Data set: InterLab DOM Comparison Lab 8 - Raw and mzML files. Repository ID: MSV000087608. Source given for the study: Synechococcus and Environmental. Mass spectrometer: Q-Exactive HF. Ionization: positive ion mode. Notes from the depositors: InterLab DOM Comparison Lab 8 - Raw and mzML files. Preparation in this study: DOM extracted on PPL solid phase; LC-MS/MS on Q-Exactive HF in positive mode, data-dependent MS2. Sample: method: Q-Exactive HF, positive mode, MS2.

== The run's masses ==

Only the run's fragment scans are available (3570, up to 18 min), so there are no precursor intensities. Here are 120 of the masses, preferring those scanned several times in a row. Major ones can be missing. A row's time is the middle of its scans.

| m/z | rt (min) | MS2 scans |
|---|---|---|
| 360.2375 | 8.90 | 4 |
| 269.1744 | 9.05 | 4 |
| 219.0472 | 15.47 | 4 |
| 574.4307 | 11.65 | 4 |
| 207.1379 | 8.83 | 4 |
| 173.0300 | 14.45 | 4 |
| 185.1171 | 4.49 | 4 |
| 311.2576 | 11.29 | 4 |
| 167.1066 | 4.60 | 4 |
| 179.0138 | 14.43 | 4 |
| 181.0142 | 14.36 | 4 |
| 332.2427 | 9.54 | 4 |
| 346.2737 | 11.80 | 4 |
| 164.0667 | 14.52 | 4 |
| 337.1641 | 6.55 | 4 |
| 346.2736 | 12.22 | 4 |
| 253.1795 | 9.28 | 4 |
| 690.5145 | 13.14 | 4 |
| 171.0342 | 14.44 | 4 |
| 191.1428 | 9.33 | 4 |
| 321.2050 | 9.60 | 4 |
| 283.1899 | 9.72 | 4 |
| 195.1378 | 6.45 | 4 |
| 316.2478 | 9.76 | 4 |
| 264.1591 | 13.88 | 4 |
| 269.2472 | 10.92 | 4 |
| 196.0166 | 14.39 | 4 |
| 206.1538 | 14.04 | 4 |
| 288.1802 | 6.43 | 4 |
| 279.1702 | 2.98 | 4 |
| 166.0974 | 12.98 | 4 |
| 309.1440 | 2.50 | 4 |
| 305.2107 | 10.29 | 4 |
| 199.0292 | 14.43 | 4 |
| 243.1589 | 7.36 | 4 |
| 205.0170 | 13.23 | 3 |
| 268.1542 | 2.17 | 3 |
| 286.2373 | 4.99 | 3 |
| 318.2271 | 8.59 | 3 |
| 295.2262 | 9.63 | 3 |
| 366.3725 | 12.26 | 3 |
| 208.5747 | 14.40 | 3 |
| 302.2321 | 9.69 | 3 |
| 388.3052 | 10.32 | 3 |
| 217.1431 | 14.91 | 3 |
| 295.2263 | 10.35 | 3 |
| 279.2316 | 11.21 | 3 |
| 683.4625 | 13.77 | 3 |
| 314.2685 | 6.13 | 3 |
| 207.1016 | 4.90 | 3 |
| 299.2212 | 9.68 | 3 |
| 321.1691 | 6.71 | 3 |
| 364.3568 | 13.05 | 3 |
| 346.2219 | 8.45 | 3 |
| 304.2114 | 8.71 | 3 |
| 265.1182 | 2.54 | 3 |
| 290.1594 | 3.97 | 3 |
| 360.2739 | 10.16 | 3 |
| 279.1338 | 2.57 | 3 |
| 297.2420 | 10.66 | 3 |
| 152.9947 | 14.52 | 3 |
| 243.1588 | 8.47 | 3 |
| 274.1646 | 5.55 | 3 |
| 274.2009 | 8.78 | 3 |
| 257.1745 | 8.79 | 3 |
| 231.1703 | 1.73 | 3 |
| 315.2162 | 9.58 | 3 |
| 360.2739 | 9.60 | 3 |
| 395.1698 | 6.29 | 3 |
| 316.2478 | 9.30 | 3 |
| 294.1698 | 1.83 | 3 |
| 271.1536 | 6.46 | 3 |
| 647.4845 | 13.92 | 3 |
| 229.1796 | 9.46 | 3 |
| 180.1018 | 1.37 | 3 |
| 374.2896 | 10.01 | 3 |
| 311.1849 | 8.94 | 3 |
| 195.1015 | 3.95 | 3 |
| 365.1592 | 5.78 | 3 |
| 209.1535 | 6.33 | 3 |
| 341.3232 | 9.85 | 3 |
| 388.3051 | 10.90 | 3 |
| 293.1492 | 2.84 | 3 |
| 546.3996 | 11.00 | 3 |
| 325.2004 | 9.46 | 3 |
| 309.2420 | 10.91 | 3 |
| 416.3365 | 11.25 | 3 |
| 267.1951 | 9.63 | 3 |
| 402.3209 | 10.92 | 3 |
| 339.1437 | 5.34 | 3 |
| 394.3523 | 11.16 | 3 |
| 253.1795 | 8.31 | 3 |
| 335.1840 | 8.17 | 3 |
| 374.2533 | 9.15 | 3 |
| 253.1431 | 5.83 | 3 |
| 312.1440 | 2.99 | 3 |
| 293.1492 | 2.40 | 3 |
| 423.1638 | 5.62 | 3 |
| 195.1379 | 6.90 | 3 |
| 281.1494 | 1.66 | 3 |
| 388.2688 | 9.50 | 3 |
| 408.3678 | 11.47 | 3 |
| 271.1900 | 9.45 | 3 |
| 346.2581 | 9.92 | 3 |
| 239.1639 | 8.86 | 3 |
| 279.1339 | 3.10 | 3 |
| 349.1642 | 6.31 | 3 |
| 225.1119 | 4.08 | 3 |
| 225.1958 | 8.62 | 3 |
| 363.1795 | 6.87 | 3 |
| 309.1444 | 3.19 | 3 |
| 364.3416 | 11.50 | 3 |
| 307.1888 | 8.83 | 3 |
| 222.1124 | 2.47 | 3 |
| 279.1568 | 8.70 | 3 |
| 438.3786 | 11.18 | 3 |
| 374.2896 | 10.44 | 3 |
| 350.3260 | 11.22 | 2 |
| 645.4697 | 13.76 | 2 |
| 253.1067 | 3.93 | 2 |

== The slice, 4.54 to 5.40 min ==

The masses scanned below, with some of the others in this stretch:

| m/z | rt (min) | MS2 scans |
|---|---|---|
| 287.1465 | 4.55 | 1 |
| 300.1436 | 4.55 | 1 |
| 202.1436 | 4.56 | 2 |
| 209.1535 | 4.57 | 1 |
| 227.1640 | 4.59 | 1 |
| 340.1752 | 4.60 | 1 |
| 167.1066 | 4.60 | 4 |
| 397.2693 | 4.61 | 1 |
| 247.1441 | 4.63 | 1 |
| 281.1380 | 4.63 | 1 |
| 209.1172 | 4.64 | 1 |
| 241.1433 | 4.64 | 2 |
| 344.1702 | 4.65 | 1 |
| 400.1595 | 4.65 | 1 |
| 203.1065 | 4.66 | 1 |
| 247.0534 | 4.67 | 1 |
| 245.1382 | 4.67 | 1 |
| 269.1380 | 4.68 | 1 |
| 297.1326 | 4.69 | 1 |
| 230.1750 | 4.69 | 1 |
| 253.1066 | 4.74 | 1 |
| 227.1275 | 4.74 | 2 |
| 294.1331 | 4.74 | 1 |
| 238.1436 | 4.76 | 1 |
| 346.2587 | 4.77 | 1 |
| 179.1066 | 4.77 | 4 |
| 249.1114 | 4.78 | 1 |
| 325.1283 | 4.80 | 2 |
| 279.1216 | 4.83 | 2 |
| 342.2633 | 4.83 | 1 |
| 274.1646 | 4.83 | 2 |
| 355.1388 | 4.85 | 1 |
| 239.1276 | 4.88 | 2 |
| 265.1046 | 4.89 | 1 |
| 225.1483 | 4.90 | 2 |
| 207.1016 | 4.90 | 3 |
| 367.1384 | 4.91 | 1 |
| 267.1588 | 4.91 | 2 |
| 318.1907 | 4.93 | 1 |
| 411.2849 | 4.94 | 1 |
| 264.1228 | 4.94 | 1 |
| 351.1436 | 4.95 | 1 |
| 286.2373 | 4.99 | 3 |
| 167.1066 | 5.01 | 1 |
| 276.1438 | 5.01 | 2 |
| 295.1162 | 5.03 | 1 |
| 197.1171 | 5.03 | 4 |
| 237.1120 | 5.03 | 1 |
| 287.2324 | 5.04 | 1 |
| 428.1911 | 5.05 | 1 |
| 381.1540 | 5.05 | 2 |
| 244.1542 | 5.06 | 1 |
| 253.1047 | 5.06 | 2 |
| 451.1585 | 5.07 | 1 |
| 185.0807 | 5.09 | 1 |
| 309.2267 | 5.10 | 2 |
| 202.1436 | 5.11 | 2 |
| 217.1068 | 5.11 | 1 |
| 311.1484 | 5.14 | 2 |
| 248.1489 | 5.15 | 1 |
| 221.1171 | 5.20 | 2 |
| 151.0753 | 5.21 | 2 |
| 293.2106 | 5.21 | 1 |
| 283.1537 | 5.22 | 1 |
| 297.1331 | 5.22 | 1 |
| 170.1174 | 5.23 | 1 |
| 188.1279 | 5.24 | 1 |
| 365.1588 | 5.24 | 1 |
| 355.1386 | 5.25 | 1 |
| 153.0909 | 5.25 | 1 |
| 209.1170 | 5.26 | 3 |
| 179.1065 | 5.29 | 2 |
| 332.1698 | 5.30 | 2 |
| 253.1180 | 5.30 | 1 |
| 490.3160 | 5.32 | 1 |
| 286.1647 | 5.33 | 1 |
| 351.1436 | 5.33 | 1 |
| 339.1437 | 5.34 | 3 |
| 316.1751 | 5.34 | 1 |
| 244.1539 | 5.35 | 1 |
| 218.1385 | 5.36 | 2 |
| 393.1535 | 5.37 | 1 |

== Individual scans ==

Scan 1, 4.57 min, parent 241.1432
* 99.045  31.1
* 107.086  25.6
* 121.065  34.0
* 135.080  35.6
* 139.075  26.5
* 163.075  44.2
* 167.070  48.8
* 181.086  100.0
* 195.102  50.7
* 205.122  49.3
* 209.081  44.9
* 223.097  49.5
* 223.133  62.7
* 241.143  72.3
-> Assigned product ions: 223.133 C13H19O3+, 205.122 C13H17O2+, 195.102 C11H15O3+, 181.086 C10H13O3+, 167.070 C9H11O3+, 163.075 C10H11O2+. Ion C13H21O4+, likely [M+H]+ of C13H20O4; structure open. Confidence 0.93.

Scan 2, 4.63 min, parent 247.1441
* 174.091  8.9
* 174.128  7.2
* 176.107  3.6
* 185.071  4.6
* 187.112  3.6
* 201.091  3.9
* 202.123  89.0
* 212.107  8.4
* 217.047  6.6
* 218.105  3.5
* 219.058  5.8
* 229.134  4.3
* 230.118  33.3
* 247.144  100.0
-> Assigned ions: 230.118 C14H16NO2+, 212.107 C14H14NO+, 202.123 C13H16NO+, 174.091 C11H12NO+. The ion is C14H19N2O2+. Confidence 1.00.

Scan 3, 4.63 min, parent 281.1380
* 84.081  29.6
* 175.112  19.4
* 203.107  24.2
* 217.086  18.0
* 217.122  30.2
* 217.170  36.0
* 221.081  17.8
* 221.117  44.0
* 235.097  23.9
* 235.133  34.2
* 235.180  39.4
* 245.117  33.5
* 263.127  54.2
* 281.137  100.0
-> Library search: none. No formula scored well. Losses from the precursor: H2O to 263.127, 2 H2O to 245.117, CH2O2 to 235.133, C2H4O2 to 221.117. Low-mass fragments fit 84.081 C5H10N+.

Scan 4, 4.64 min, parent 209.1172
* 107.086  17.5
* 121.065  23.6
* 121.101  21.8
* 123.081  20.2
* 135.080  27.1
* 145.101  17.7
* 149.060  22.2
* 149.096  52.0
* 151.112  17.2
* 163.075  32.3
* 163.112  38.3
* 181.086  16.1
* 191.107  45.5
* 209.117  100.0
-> Fragment formulas: 191.107 C12H15O2+, 163.112 C11H15O+, 149.096 C10H13O+. The ion is C12H17O3+. Confidence 0.99.

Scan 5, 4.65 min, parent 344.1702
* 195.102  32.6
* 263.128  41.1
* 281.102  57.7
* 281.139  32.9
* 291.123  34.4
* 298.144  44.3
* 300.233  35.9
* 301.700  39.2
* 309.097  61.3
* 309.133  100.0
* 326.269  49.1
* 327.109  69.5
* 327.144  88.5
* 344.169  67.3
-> Ion C16H26NO7+, likely [M+NH4]+ of C16H22O7; structure open. Confidence 0.96.

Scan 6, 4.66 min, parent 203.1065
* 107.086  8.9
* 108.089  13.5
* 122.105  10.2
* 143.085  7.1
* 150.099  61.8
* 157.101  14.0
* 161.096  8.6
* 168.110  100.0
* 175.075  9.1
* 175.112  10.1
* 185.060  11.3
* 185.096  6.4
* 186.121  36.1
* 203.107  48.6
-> Fragment formulas: 175.112 C12H15O+, 175.075 C11H11O2+, 157.101 C12H13+, 107.086 C8H11+. Ion formula probably C13H15O2+. Some main peaks are unassigned, so the spectrum may be mixed.

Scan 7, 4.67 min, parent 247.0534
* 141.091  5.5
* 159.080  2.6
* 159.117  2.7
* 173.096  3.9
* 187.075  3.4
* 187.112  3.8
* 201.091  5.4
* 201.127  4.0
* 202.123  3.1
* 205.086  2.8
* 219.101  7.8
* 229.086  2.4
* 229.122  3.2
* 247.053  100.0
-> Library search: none. No formula scored well. Low-mass fragments fit 159.080 C11H11O+.

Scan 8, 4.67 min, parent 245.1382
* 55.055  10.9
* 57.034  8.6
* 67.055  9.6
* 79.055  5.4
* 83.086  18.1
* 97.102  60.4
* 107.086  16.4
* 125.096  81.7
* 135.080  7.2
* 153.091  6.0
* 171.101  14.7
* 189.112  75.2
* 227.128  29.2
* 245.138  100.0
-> Assigned product ions: 189.112 C9H17O4+, 125.096 C8H13O+, 97.102 C7H13+, 83.086 C6H11+. Level 3: related to the [M+H]+ ion of Diethyl 2-methyl-3-oxosuccinate, CCOC(=O)C(=O)C(C)C(=O)OCC, with +C3H6 (+42.0470 Da). (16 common, 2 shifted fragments) Likely C12H20O5, observed as [M+H]+. Treat the relationship as a lead only.

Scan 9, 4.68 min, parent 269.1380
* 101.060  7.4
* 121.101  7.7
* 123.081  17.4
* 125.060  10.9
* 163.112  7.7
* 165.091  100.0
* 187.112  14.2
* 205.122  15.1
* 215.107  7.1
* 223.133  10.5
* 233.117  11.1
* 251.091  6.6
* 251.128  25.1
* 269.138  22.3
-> Fragments: 251.128 C14H19O4+, 165.091 C10H13O2+. The ion is C14H21O5+. Confidence 1.00.

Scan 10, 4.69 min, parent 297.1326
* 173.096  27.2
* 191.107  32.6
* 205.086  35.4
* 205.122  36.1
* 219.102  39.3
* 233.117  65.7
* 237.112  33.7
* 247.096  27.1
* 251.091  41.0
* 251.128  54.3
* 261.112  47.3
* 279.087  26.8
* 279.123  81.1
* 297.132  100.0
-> Fragments: 279.123 C15H19O5+, 261.112 C15H17O4+, 251.128 C14H19O4+, 233.117 C14H17O3+. Ion C15H21O6+, likely [M+H]+ of C15H20O6; structure open. Confidence 0.94.

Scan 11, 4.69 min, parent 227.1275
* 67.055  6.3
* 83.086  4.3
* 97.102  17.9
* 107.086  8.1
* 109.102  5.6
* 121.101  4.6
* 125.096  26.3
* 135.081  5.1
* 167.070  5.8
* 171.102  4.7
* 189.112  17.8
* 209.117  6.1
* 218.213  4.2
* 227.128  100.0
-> Assigned product ions: 189.112 C9H17O4+, 125.096 C8H13O+, 97.102 C7H13+. The ion is C12H19O4+. Confidence 1.00.

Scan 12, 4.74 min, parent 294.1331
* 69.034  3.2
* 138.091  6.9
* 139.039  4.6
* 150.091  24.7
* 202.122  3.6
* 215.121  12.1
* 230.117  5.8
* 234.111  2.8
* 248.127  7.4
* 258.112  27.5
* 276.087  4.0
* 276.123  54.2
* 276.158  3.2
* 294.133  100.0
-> Fragment formulas: 276.123 C15H18NO4+, 258.112 C15H16NO3+, 150.091 C9H12NO+, 138.091 C8H12NO+. Ion C15H20NO5+, likely [M+H]+ of C15H19NO5; structure open. Confidence 0.81.

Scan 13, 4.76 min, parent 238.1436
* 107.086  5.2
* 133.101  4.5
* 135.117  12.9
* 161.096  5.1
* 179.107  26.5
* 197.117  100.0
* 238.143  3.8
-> Peaks explained: 197.117 C11H17O3+, 179.107 C11H15O2+, 161.096 C11H13O+, 135.117 C10H15+, 133.101 C10H13+, 107.086 C8H11+. The ion is C13H20NO3+. Confidence 0.91.

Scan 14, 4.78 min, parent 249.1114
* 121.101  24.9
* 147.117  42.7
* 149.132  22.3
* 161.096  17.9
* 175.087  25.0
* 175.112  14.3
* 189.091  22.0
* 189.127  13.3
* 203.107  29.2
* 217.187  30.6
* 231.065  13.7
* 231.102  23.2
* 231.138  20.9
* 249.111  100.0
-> Fragment formulas: 231.102 C14H15O3+, 203.107 C13H15O2+, 147.117 C11H15+, 121.101 C9H13+. The ion is C14H17O4+. Confidence 1.00.

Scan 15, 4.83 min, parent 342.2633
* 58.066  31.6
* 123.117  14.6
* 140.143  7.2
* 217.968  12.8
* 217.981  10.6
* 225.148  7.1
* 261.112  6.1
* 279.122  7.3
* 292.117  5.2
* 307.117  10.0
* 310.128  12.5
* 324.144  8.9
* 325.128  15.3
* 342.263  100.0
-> Fragment formulas: 140.143 C9H18N+, 123.117 C9H15+, 58.066 C3H8N+. Ion formula probably C19H36NO4+.

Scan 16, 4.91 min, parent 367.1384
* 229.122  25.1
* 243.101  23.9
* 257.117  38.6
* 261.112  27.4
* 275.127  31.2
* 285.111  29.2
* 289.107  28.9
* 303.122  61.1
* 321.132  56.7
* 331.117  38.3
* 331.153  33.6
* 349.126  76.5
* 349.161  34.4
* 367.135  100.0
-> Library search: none. No formula scored well. Losses from the precursor: 2 H2O to 331.117, CH2O2 + H2O to 303.122.

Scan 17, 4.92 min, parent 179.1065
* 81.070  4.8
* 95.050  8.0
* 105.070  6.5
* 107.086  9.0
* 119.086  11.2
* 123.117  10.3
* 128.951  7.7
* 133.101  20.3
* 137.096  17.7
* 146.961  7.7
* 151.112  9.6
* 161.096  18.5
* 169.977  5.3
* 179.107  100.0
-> Fragment formulas: 161.096 C11H13O+, 137.096 C9H13O+, 133.101 C10H13+, 119.086 C9H11+. The ion is C11H15O2+. Confidence 1.00.

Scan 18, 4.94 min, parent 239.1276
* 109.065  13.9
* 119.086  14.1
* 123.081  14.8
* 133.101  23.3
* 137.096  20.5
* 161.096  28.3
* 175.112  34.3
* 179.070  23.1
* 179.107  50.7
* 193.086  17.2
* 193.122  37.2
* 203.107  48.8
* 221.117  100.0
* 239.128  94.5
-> Peaks explained: 221.117 C13H17O3+, 203.107 C13H15O2+, 193.122 C12H17O2+, 179.107 C11H15O2+. The ion is C13H19O4+. Confidence 1.00.

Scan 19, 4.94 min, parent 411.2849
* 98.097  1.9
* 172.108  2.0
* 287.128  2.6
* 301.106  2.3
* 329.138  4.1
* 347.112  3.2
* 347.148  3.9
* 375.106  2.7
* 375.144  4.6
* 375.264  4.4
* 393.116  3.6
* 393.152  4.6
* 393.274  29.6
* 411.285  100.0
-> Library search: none. Candidate ion formulas, none certain: C22H39N2O5+, score 0.89. Top candidate: [M+H]+ of C22H38N2O5. If C22H39N2O5+: assigned ions: 393.274 C22H37N2O4+, 375.264 C22H35N2O3+. Losses from the precursor: H2O to 393.274, 2 H2O to 375.264.

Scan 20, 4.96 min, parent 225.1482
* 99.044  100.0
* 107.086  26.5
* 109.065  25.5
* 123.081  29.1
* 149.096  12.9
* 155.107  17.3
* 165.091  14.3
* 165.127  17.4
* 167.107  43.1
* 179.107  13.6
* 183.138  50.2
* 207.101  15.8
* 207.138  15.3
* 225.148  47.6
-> Fragments: 183.138 C11H19O2+, 99.044 C5H7O2+. The ion is C13H21O3+. Confidence 1.00.

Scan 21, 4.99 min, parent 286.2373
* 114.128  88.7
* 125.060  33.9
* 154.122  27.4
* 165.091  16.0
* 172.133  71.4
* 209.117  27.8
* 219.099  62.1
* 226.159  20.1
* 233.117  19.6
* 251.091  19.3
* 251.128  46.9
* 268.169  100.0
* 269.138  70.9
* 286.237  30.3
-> The ion is C16H32NO3+. This scan alone may not settle the call.

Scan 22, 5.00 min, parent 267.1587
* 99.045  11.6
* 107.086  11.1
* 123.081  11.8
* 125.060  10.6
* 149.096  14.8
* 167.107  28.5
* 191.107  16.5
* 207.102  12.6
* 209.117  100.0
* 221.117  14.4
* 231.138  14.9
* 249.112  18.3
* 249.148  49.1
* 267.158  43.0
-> The ion is C15H23O4+. Confidence 1.00.

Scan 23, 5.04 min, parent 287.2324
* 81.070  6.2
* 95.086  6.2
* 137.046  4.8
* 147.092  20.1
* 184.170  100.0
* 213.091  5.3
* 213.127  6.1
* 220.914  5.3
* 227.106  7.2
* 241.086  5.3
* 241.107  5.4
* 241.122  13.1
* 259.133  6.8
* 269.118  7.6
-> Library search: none. Candidate ion formulas, none certain: C15H31N2O3+, score 0.35. Low-mass fragments fit 95.086 C7H11+, 81.070 C6H9+.

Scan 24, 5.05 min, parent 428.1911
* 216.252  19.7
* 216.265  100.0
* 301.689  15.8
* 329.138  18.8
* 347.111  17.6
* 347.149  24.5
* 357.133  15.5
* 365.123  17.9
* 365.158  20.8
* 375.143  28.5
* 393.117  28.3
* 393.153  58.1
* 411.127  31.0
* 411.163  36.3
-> Fragments: 375.143 C20H23O7+, 347.149 C19H23O6+. Ion C20H30NO9+, likely [M+NH4]+ of C20H26O9; structure open.

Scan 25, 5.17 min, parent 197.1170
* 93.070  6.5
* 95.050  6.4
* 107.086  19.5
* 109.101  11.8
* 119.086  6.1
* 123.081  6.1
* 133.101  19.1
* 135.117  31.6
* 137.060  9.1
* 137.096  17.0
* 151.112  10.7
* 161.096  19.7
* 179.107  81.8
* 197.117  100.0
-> Neutral losses: H2O (water) to 179.107, H4O2 (two waters) to 161.096. Neutral formula C11H16O3 ([M+H]+); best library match Loliolide, SMILES CC1(C)CC(O)CC2(C)OC(=O)C=C12.

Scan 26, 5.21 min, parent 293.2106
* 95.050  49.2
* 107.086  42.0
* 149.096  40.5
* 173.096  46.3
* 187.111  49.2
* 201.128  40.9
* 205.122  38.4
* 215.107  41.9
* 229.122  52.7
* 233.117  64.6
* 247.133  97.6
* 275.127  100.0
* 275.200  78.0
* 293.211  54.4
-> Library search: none. No formula scored well. Losses from the precursor: H2O to 275.200. Low-mass fragments fit 149.096 C10H13O+, 107.086 C8H11+, 95.050 C6H7O+.

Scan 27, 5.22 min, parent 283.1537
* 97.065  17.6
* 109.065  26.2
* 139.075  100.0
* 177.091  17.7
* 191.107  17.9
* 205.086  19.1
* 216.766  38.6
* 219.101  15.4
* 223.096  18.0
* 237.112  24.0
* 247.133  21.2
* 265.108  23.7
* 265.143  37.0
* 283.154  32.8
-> Peaks explained: 265.143 C15H21O4+, 139.075 C8H11O2+. Ion C15H23O5+, likely [M+H]+ of C15H22O5; structure open. Confidence 0.73.
Ranked candidates for C15H22O5 [M+H]+:
  artemisinin, CC1CCC2C(C)C(=O)OC3OC4(C)CCC1C32OO4, p=8%
  Mitibetaimol E, CC1(C)C=CC(=O)C2(C)OC2C(O)CC2(C)OC2C1O, p=6%
  CC1CCC2CC(=O)OC3(C)OC4(C)CCC1C23OO4, p=5%
  not listed, p=81%

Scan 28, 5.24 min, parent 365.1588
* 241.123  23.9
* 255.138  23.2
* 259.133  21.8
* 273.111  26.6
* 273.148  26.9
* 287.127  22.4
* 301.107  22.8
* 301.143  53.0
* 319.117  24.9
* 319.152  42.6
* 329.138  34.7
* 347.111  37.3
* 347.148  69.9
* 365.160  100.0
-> Ion C19H25O7+, likely [M+H]+ of C19H24O7; structure open. Confidence 0.94.

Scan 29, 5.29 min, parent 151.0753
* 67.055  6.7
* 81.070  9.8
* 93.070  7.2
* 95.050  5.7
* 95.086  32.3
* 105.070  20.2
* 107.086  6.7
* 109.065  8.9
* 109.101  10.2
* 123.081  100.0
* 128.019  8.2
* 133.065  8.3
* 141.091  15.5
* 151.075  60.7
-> Peaks explained: 133.065 C9H9O+, 123.081 C8H11O+, 109.065 C7H9O+, 105.070 C8H9+, 95.086 C7H11+, 81.070 C6H9+. The ion is C9H11O2+. Confidence 1.00.

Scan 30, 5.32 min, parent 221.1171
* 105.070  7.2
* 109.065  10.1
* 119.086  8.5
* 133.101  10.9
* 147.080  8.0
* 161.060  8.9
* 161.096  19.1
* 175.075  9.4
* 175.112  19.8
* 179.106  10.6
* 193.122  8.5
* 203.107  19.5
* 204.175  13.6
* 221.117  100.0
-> Fragment formulas: 203.107 C13H15O2+, 175.112 C12H15O+. The ion is C13H17O3+. Confidence 1.00.

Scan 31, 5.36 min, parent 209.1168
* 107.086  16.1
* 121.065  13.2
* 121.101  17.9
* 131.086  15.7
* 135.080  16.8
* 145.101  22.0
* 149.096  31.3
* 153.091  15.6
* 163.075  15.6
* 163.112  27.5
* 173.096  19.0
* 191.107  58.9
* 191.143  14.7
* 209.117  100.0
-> Assigned product ions: 191.107 C12H15O2+, 173.096 C12H13O+, 163.112 C11H15O+, 149.096 C10H13O+, 145.101 C11H13+, 121.101 C9H13+. The ion is C12H17O3+. Confidence 1.00.

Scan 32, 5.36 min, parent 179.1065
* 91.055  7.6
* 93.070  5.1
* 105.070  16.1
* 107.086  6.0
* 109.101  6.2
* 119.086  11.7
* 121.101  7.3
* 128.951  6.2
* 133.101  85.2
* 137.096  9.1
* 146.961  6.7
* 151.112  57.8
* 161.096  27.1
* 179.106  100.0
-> The ion is C11H15O2+. Confidence 1.00.

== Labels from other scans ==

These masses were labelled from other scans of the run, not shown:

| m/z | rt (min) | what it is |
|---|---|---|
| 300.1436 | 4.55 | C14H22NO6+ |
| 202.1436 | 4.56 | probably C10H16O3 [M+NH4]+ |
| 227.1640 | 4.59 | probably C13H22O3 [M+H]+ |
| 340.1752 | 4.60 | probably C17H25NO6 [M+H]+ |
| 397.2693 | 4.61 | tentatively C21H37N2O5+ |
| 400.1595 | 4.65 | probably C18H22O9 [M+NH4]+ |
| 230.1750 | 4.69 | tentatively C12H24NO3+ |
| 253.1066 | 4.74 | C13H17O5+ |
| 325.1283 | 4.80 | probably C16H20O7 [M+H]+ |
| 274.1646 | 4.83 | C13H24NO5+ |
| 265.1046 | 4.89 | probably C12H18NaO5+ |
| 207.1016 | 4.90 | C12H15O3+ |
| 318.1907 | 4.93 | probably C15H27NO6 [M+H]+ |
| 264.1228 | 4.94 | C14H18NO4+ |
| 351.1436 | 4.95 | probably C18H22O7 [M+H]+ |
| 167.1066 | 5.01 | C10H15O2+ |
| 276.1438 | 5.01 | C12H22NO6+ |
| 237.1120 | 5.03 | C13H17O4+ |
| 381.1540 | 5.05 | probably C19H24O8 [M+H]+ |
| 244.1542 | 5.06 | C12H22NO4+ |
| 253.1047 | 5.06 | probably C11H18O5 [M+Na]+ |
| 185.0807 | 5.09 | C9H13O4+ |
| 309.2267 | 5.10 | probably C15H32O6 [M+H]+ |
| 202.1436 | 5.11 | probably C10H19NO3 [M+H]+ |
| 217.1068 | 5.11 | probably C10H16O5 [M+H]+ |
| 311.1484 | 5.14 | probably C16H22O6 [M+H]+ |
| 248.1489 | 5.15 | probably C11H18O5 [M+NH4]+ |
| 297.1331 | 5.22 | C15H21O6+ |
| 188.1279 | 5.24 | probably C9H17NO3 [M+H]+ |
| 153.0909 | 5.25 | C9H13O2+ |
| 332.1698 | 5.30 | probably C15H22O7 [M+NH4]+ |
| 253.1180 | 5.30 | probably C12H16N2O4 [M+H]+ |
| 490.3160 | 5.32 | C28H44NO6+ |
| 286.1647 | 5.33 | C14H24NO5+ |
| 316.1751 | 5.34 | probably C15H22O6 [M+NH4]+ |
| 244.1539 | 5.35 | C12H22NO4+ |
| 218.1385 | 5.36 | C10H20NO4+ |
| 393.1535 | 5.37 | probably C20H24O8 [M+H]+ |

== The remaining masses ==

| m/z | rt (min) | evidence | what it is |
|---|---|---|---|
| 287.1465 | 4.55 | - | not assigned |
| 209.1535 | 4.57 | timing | probably [M+H-H2O]+ of the molecule that gives 227.1640 (C13H22O3) |
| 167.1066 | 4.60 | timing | probably [M+H-H2O]+ of the molecule that gives 202.1436 (C10H16O3) |
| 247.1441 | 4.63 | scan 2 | C14H19N2O2+ |
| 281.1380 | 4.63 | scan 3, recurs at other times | not assigned (perhaps background, or a peak's tail) |
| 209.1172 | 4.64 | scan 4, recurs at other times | C12H17O3+ (perhaps background, or a peak's tail) |
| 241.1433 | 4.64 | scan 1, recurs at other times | probably C13H20O4 [M+H]+ (perhaps background, or a peak's tail) |
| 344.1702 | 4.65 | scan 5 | probably C16H22O7 [M+NH4]+ |
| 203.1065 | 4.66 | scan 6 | tentatively C13H15O2+ (the spectrum may be mixed) |
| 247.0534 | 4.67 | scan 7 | not assigned |
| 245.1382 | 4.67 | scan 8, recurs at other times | probably C12H20O5 [M+H]+ (perhaps background, or a peak's tail) |
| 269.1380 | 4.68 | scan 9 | C14H21O5+ |
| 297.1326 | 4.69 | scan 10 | probably C15H20O6 [M+H]+ |
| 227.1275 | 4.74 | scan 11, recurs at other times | C12H19O4+ (perhaps background, or a peak's tail) |
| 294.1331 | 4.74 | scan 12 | probably C15H19NO5 [M+H]+ |
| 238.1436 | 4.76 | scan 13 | C13H20NO3+ |
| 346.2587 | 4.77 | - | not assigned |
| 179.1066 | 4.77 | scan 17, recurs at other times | C11H15O2+ (perhaps background, or a peak's tail) |
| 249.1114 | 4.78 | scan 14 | C14H17O4+ |
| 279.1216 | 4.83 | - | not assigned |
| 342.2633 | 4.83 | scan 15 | tentatively C19H36NO4+ |
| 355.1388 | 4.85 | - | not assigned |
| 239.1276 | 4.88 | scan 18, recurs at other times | C13H19O4+ (perhaps background, or a peak's tail) |
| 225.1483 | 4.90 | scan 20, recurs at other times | C13H21O3+ (perhaps background, or a peak's tail) |
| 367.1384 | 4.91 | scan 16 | not assigned |
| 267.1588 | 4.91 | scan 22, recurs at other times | C15H23O4+ (perhaps background, or a peak's tail) |
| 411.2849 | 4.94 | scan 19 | not assigned |
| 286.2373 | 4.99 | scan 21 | probably C16H32NO3+ |
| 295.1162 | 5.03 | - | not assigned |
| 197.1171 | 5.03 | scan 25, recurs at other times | putatively Loliolide, C11H16O3 [M+H]+ (perhaps background, or a peak's tail) |
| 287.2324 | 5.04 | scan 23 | not assigned |
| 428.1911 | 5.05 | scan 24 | probably C20H26O9 [M+NH4]+ |
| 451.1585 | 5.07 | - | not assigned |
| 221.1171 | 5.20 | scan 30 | C13H17O3+ |
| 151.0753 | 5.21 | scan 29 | C9H11O2+ |
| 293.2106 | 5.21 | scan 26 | not assigned |
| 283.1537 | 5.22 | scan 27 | probably C15H22O5 [M+H]+ |
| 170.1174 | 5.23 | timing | probably [M+H-H2O]+ of the molecule that gives 188.1279 (C9H17NO3) |
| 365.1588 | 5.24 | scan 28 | probably C19H24O7 [M+H]+ |
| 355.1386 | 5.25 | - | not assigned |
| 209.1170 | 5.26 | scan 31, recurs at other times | C12H17O3+ (perhaps background, or a peak's tail) |
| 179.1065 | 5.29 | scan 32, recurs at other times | C11H15O2+ (perhaps background, or a peak's tail) |
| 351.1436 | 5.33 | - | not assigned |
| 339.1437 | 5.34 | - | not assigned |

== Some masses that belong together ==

- At 4.56 min, 2 masses probably come from one molecule, C10H16O3: 202.1436 [M+NH4]+ and 167.1066 [M+H-H2O]+.
- At 4.59 min, 2 masses probably come from one molecule, C13H22O3: 227.1640 [M+H]+ and 209.1535 [M+H-H2O]+.
- At 5.24 min, 2 masses probably come from one molecule, C9H17NO3: 188.1279 [M+H]+ and 170.1174 [M+H-H2O]+.